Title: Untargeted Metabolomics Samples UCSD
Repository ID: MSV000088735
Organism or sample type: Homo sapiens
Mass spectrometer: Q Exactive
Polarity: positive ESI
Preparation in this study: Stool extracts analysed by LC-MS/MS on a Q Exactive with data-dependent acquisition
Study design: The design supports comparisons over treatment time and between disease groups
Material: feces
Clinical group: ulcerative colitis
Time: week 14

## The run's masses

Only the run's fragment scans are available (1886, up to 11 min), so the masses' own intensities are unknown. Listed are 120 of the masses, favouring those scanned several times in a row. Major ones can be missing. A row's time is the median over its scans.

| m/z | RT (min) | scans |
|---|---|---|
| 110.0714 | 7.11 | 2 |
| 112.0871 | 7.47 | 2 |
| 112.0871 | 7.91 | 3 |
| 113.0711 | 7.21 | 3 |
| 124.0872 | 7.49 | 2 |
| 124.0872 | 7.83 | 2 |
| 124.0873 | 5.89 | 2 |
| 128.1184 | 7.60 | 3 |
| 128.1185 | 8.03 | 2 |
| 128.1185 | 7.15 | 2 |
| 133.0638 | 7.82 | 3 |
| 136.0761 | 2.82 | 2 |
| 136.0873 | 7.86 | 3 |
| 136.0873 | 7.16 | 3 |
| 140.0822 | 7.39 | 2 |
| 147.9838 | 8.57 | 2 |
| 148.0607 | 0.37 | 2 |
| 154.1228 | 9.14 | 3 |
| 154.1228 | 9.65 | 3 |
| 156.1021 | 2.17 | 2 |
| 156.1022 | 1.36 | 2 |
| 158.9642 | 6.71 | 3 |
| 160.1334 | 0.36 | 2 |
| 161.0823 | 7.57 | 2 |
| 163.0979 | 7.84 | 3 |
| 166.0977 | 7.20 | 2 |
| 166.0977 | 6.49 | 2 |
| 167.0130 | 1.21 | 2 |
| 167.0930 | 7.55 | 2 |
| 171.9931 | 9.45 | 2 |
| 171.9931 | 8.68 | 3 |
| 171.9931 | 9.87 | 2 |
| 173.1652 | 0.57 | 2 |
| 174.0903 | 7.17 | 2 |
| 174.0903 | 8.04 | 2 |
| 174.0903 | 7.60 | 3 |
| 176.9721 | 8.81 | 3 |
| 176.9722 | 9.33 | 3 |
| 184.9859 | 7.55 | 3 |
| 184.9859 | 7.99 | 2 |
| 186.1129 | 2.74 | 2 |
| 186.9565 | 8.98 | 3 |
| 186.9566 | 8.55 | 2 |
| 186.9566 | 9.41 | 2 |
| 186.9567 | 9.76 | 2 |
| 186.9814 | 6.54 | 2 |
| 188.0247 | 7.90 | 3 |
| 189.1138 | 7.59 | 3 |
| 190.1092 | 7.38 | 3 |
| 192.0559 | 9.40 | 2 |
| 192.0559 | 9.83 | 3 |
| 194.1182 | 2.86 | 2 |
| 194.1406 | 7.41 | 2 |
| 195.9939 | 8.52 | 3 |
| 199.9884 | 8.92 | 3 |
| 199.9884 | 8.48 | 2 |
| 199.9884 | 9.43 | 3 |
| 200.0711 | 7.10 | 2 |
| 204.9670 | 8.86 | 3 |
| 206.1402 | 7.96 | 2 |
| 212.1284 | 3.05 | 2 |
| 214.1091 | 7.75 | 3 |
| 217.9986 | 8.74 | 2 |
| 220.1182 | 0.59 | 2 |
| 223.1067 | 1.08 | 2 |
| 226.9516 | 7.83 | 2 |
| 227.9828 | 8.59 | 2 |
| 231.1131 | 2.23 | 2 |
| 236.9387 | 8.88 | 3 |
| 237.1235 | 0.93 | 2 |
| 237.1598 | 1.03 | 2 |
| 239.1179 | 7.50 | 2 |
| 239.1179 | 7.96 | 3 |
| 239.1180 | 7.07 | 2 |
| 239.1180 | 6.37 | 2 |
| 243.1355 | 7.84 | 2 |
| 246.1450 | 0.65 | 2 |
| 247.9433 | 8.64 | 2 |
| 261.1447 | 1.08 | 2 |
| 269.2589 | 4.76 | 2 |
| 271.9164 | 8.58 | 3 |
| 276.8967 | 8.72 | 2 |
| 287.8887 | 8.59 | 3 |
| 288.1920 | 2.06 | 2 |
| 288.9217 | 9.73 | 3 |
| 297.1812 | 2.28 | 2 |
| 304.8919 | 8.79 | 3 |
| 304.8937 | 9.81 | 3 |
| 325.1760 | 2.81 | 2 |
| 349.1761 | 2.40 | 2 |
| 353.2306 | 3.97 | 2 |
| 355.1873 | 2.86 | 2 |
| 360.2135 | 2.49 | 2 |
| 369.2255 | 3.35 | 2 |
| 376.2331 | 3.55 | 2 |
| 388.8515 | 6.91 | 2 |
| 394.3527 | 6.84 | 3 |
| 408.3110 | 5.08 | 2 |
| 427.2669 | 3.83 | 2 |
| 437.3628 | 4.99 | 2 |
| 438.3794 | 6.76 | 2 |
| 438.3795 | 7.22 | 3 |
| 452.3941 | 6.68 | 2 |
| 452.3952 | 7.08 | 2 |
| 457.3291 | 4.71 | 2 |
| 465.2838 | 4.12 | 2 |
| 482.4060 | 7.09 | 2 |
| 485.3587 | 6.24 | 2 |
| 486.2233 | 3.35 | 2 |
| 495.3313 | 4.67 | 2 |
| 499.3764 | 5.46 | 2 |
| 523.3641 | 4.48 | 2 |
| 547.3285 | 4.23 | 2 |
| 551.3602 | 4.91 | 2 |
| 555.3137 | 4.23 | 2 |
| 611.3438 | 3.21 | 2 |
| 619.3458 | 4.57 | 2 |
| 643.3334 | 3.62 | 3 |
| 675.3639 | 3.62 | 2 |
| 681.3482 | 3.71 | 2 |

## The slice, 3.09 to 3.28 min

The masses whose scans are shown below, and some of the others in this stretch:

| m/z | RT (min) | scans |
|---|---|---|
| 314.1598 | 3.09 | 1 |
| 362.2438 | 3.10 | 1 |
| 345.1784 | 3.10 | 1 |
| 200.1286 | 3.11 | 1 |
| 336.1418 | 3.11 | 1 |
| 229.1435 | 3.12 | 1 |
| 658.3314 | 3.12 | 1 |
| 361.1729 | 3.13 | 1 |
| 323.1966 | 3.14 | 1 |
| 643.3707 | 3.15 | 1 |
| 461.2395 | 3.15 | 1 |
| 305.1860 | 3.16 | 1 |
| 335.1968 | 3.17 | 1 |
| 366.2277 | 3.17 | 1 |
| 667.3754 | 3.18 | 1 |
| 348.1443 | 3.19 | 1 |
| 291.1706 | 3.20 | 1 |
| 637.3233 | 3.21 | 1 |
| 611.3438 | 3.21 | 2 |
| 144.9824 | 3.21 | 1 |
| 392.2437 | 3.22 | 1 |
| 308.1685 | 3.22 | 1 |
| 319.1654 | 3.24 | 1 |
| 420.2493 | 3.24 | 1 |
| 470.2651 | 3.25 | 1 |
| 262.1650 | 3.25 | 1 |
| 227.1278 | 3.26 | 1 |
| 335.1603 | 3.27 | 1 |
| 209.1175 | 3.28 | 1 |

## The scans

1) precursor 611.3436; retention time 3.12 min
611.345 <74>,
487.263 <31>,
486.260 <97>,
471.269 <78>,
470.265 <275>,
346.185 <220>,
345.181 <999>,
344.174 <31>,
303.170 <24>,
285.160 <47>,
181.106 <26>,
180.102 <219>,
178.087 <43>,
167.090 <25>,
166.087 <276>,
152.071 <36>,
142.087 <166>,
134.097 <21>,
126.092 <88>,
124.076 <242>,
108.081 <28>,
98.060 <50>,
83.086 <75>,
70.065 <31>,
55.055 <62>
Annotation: Likely formula C33H46N4O7 ([M+H]+, ion C33H47N4O7+). (p = 0.86). Likely class: Tetrapyrroles and derivatives.
Peaks: 55.055 C4H7+; 83.086 C6H11+; 98.060 C5H8NO+; 124.076 C7H10NO+; 126.092 C7H12NO+; 142.087 C7H12NO2+; 166.087 C9H12NO2+; 178.087 C10H12NO2+; 180.102 C10H14NO2+; 285.160 C17H21N2O2+; 345.181 C19H25N2O4+; 470.265 C26H36N3O5+; 486.260 C26H36N3O6+; 611.345 C33H47N4O7+ (precursor)
Chance of each structure for C33H46N4O7 [M+H]+: CCC1C(C=C2NC(Cc3[nH]c(CC4NC(=O)C(C(C)O)=C4C)c(C)c3CCC(=O)O)=C(CCC(=O)O)C2C)NC(=O)C1C, p=0.09; CCC1C(CC2=NC(Cc3[nH]c(CC4NC(=O)C(CCO)=C4C)c(C)c3CCC(=O)O)C(CCC(=O)O)=C2C)NC(=O)C1C (in silico), p=0.07; CCC1=C(C)C(Cc2[nH]c(Cc3[nH]c(CC4NC(=O)C(C)C4CCO)c(C)c3CCC(=O)O)c(CCC(=O)O)c2C)NC1=O (in silico), p=0.04; other, p=0.80

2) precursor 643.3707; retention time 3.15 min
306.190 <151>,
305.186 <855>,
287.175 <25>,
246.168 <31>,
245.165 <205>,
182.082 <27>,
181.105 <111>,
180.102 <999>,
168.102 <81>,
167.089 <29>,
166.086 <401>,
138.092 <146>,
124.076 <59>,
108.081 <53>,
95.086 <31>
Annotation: Fragments with one fitting formula: 138.092 C8H12NO+, 124.076 C7H10NO+, 108.081 C7H10N+. Candidate ion formulas, none certain: C34H51N4O8+, score 0.18. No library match.

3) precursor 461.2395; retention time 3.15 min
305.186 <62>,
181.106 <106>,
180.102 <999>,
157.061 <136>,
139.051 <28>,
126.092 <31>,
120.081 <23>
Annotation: Candidate ion formulas, none certain: C23H33N4O6+, score 0.59. If right, neutral C23H32N4O6, [M+H]+. Under C23H33N4O6+: fragment formulas: 305.186 C17H25N2O3+, 180.102 C10H14NO2+, 157.061 C6H9N2O3+. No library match.

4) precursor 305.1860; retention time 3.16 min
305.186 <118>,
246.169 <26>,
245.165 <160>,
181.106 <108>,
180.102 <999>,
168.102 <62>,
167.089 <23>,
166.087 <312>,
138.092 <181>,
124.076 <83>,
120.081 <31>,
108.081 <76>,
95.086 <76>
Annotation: Composition C17H25N2O3+; not identified further. (p = 0.98).
Peaks: 95.086 C7H11+; 108.081 C7H10N+; 124.076 C7H10NO+; 138.092 C8H12NO+; 166.087 C9H12NO2+; 168.102 C9H14NO2+; 180.102 C10H14NO2+; 245.165 C15H21N2O+ (loss of C2H4O2); 305.186 C17H25N2O3+ (precursor)

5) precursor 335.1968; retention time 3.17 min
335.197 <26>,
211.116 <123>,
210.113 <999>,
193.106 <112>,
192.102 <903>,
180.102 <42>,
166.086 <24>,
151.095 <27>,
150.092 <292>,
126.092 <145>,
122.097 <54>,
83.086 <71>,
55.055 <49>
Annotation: Best ion formula, uncertain: C18H27N2O4+. (p = 0.51).
Peaks: 55.055 C4H7+; 83.086 C6H11+; 122.097 C8H12N+; 126.092 C7H12NO+; 150.092 C9H12NO+; 180.102 C10H14NO2+; 192.102 C11H14NO2+; 210.113 C11H16NO3+; 335.197 C18H27N2O4+ (precursor)

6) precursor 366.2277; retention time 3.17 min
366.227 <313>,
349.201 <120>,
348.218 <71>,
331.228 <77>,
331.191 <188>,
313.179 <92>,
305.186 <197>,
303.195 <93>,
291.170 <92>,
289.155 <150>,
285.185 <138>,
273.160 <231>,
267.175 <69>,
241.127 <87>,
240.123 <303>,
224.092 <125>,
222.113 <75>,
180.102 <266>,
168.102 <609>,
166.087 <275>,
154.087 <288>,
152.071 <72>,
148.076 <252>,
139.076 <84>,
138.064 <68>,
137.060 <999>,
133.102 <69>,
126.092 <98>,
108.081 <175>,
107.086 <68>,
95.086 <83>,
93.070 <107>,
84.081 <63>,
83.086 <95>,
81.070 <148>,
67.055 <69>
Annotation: Best ion formula, uncertain: C20H32NO5+. (p = 0.80).
Peaks: 67.055 C5H7+; 81.070 C6H9+; 83.086 C6H11+; 84.081 C5H10N+; 93.070 C7H9+; 95.086 C7H11+; 107.086 C8H11+; 108.081 C7H10N+; 126.092 C7H12NO+; 133.102 C10H13+; 137.060 C8H9O2+; 139.076 C8H11O2+; 148.076 C9H10NO+; 152.071 C8H10NO2+; 154.087 C8H12NO2+; 166.087 C9H12NO2+; 168.102 C9H14NO2+; 180.102 C10H14NO2+; 222.113 C12H16NO3+; 224.092 C11H14NO4+; 240.123 C12H18NO4+; 267.175 C19H23O+; 285.185 C19H25O2+; 303.195 C19H27O3+ (loss of CH5NO2); 313.179 C20H25O3+ (loss of 2 H2O + NH3); 331.191 C20H27O4+ (loss of H2O + NH3); 348.218 C20H30NO4+ (loss of H2O); 349.201 C20H29O5+ (loss of NH3); 366.227 C20H32NO5+ (precursor)

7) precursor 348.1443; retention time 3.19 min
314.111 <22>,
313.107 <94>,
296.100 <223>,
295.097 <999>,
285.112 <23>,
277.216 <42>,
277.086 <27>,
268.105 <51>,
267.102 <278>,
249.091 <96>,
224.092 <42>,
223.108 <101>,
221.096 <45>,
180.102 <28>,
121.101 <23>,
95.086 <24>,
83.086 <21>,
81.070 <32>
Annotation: Likely formula C18H18O6 ([M+NH4]+, ion C18H22NO6+). (p = 0.98).
Peaks: 221.096 C16H13O+; 224.092 C11H14NO4+; 249.091 C17H13O2+; 267.102 C17H15O3+; 295.097 C18H15O4+ (loss of 2 H2O + NH3); 313.107 C18H17O5+ (loss of H2O + NH3)
Chance of each structure for C18H18O6 [M+NH4]+: O=C(O)CCc1ccc(O)c(-c2cc(CCC(=O)O)ccc2O)c1, p=0.21; 2,2-bis(3-hydroxyphenyl)hexanedioic acid, O=C(O)CCCC(C(=O)O)(c1cccc(O)c1)c1cccc(O)c1, p=0.05; other, p=0.74

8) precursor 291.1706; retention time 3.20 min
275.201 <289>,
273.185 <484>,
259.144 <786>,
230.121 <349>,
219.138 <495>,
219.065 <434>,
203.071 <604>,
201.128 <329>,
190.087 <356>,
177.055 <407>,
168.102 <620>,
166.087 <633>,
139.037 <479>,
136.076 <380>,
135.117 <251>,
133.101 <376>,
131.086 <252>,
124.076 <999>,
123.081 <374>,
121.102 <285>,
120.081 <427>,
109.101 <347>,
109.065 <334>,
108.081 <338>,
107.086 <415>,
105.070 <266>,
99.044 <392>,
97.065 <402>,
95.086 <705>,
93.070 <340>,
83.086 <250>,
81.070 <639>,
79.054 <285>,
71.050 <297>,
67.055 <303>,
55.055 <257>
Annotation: Best ion formula, uncertain: C16H23N2O3+. (p = 0.57).
Peaks: 55.055 C4H7+; 67.055 C5H7+; 71.050 C4H7O+; 79.054 C6H7+; 81.070 C6H9+; 83.086 C6H11+; 93.070 C7H9+; 95.086 C7H11+; 97.065 C6H9O+; 99.044 C5H7O2+; 105.070 C8H9+; 107.086 C8H11+; 108.081 C7H10N+; 109.065 C7H9O+; 109.101 C8H13+; 120.081 C8H10N+; 121.102 C9H13+; 123.081 C8H11O+; 124.076 C7H10NO+; 131.086 C10H11+; 133.101 C10H13+; 135.117 C10H15+; 136.076 C8H10NO+; 166.087 C9H12NO2+; 168.102 C9H14NO2+; 177.055 C10H9O3+; 190.087 C11H12NO2+; 201.128 C14H17O+ (loss of C2H6N2O2); 203.071 C12H11O3+ (loss of C4H12N2); 219.138 C14H19O2+ (loss of C2H4N2O); 259.144 C15H19N2O2+ (loss of CH4O)

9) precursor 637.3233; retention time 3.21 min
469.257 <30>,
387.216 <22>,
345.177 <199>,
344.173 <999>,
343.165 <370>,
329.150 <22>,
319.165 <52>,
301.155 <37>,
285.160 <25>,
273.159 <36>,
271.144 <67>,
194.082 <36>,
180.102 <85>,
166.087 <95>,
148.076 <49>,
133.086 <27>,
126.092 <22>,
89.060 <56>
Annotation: Best ion formula, uncertain: C34H45N4O8+. Another ion of the same compound would help confirm this. (p = 0.60).
Peaks: 148.076 C9H10NO+; 166.087 C9H12NO2+; 180.102 C10H14NO2+; 271.144 C16H19N2O2+; 319.165 C17H23N2O4+; 343.165 C19H23N2O4+; 344.173 C19H24N2O4+•

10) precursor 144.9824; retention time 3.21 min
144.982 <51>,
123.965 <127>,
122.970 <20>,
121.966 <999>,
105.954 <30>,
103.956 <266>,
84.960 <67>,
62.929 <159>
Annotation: Reads as inorganic or metal-containing ion. (p = 0.80)

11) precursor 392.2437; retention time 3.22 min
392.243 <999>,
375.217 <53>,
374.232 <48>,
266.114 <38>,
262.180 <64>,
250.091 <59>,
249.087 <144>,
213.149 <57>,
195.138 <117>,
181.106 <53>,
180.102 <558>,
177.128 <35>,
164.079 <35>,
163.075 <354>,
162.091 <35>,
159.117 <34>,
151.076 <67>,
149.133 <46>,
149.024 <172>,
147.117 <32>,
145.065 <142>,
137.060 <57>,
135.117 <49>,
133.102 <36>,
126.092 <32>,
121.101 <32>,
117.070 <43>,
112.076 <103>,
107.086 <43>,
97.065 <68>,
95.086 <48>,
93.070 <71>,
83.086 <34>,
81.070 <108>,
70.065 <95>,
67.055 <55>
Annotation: Composition C22H34NO5+; not identified further. (p = 0.98).
Peaks: 67.055 C5H7+; 70.065 C4H8N+; 81.070 C6H9+; 83.086 C6H11+; 93.070 C7H9+; 95.086 C7H11+; 97.065 C6H9O+; 107.086 C8H11+; 112.076 C6H10NO+; 117.070 C9H9+; 121.101 C9H13+; 126.092 C7H12NO+; 133.102 C10H13+; 135.117 C10H15+; 137.060 C8H9O2+; 145.065 C10H9O+; 147.117 C11H15+; 149.024 C8H5O3+; 149.133 C11H17+; 151.076 C9H11O2+; 159.117 C12H15+; 162.091 C10H12NO+; 163.075 C10H11O2+; 177.128 C12H17O+; 180.102 C10H14NO2+; 195.138 C12H19O2+; 213.149 C12H21O3+; 262.180 C16H24NO2+; 374.232 C22H32NO4+ (loss of H2O); 375.217 C22H31O5+ (loss of NH3); 392.243 C22H34NO5+ (precursor)

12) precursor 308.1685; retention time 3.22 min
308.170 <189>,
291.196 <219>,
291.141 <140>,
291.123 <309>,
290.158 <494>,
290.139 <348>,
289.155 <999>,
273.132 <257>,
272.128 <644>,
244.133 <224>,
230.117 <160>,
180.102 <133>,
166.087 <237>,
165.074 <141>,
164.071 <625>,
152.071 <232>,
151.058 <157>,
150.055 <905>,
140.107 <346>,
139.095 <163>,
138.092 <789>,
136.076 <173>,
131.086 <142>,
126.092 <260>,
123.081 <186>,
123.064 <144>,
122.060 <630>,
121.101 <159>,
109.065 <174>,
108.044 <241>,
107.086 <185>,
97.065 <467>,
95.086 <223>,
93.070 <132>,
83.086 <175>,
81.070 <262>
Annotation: Fragments with one fitting formula: 166.087 C9H12NO2+, 152.071 C8H10NO2+, 140.107 C8H14NO+, 138.092 C8H12NO+, 136.076 C8H10NO+, 131.086 C10H11+, 126.092 C7H12NO+, 123.081 C8H11O+, 122.060 C7H8NO+, 121.101 C9H13+, 109.065 C7H9O+, 108.044 C6H6NO+, 107.086 C8H11+, 97.065 C6H9O+, 95.086 C7H11+, 93.070 C7H9+, 83.086 C6H11+, 81.070 C6H9+. Commonly read as 136.076 (tyrosine immonium), though other structures fit. Formula: undetermined. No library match.

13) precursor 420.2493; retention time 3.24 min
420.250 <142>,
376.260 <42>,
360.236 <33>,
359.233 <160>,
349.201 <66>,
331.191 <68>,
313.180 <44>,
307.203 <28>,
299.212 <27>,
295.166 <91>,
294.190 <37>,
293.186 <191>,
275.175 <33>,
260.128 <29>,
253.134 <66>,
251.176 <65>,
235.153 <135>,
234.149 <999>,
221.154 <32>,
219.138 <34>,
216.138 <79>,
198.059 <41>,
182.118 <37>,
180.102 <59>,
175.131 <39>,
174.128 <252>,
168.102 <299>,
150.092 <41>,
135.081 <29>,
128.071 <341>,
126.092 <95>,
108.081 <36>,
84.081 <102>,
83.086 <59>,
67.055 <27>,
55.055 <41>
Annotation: Best ion formula, uncertain: C22H34N3O5+. (p = 0.76).
Peaks: 55.055 C4H7+; 83.086 C6H11+; 84.081 C5H10N+; 126.092 C7H12NO+; 128.071 C6H10NO2+; 150.092 C9H12NO+; 168.102 C9H14NO2+; 174.128 C12H16N+; 180.102 C10H14NO2+; 216.138 C14H18NO+; 234.149 C14H20NO2+; 251.176 C14H23N2O2+; 293.186 C16H25N2O3+; 295.166 C15H23N2O4+; 313.180 C20H25O3+; 331.191 C20H27O4+ (loss of C2H7N3O); 349.201 C20H29O5+ (loss of C2H5N3); 359.233 C21H31N2O3+ (loss of CH3NO2); 376.260 C21H34N3O3+ (loss of CO2); 420.250 C22H34N3O5+ (precursor)

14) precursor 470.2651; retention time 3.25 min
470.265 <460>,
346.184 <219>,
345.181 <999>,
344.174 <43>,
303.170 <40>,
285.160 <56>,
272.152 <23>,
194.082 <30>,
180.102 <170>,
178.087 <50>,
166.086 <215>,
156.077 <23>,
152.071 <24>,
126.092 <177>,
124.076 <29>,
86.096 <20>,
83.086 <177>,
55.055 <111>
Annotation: Best ion formula, uncertain: C26H36N3O5+. May be an in-source fragment. (p = 0.88).
Peaks: 55.055 C4H7+; 83.086 C6H11+; 126.092 C7H12NO+; 166.086 C9H12NO2+; 178.087 C10H12NO2+; 180.102 C10H14NO2+; 285.160 C17H21N2O2+; 303.170 C17H23N2O3+; 345.181 C19H25N2O4+; 470.265 C26H36N3O5+ (precursor)

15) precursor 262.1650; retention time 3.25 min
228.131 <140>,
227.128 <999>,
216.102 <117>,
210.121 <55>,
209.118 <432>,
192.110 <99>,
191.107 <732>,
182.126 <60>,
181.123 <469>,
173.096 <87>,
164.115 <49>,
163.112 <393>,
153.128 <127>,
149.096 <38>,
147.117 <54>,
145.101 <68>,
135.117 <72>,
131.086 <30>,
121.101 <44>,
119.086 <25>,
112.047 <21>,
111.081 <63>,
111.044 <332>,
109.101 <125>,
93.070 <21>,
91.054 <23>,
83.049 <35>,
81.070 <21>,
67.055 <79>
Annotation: Likely formula C12H20O5 ([M+NH4]+, ion C12H24NO5+). (p = 0.99).
Peaks: 67.055 C5H7+; 109.101 C8H13+; 111.044 C6H7O2+; 111.081 C7H11O+; 121.101 C9H13+; 135.117 C10H15+; 145.101 C11H13+; 147.117 C11H15+; 153.128 C10H17O+; 163.112 C11H15O+; 173.096 C12H13O+; 181.123 C11H17O2+; 191.107 C12H15O2+; 209.118 C12H17O3+ (loss of 2 H2O + NH3); 227.128 C12H19O4+ (loss of H2O + NH3)

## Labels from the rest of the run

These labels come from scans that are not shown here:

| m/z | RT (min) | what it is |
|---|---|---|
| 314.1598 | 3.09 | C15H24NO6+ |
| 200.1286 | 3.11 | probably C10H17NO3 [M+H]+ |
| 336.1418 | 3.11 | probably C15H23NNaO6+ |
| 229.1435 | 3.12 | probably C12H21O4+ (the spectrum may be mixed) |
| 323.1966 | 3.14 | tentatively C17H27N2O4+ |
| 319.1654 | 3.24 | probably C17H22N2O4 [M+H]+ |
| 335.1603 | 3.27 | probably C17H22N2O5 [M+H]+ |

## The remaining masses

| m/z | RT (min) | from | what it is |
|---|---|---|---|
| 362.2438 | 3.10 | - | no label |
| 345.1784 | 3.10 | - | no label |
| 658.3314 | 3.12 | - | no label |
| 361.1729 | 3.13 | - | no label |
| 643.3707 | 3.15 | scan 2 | no label |
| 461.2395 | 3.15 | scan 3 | no label |
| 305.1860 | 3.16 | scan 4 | C17H25N2O3+ |
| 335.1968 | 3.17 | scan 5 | tentatively C18H27N2O4+ |
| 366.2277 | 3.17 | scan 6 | tentatively C20H32NO5+ |
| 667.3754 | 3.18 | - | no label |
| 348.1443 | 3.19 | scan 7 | probably C18H18O6 [M+NH4]+ |
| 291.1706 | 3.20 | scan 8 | tentatively C16H23N2O3+ |
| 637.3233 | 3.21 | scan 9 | tentatively C34H45N4O8+ |
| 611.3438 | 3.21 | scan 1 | probably C33H46N4O7 [M+H]+ |
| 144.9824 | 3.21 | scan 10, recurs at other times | probably an inorganic or metal-containing ion (perhaps background, or a peak's tail) |
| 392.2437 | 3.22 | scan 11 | C22H34NO5+ |
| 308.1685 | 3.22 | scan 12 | no label |
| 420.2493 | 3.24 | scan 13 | tentatively C22H34N3O5+ |
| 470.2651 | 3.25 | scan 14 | tentatively C26H36N3O5+ |
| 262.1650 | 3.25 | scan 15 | probably C12H20O5 [M+NH4]+ |
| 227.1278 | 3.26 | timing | probably [M+H-H2O]+ of the molecule that gives 262.1650 (C12H20O5) |
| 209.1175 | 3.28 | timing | probably [M+H-2H2O]+ of the molecule that gives 262.1650 (C12H20O5) |

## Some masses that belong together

- At 3.25 min, 3 masses probably come from one molecule, C12H20O5: 262.1650 [M+NH4]+, 227.1278 [M+H-H2O]+ and 209.1175 [M+H-2H2O]+.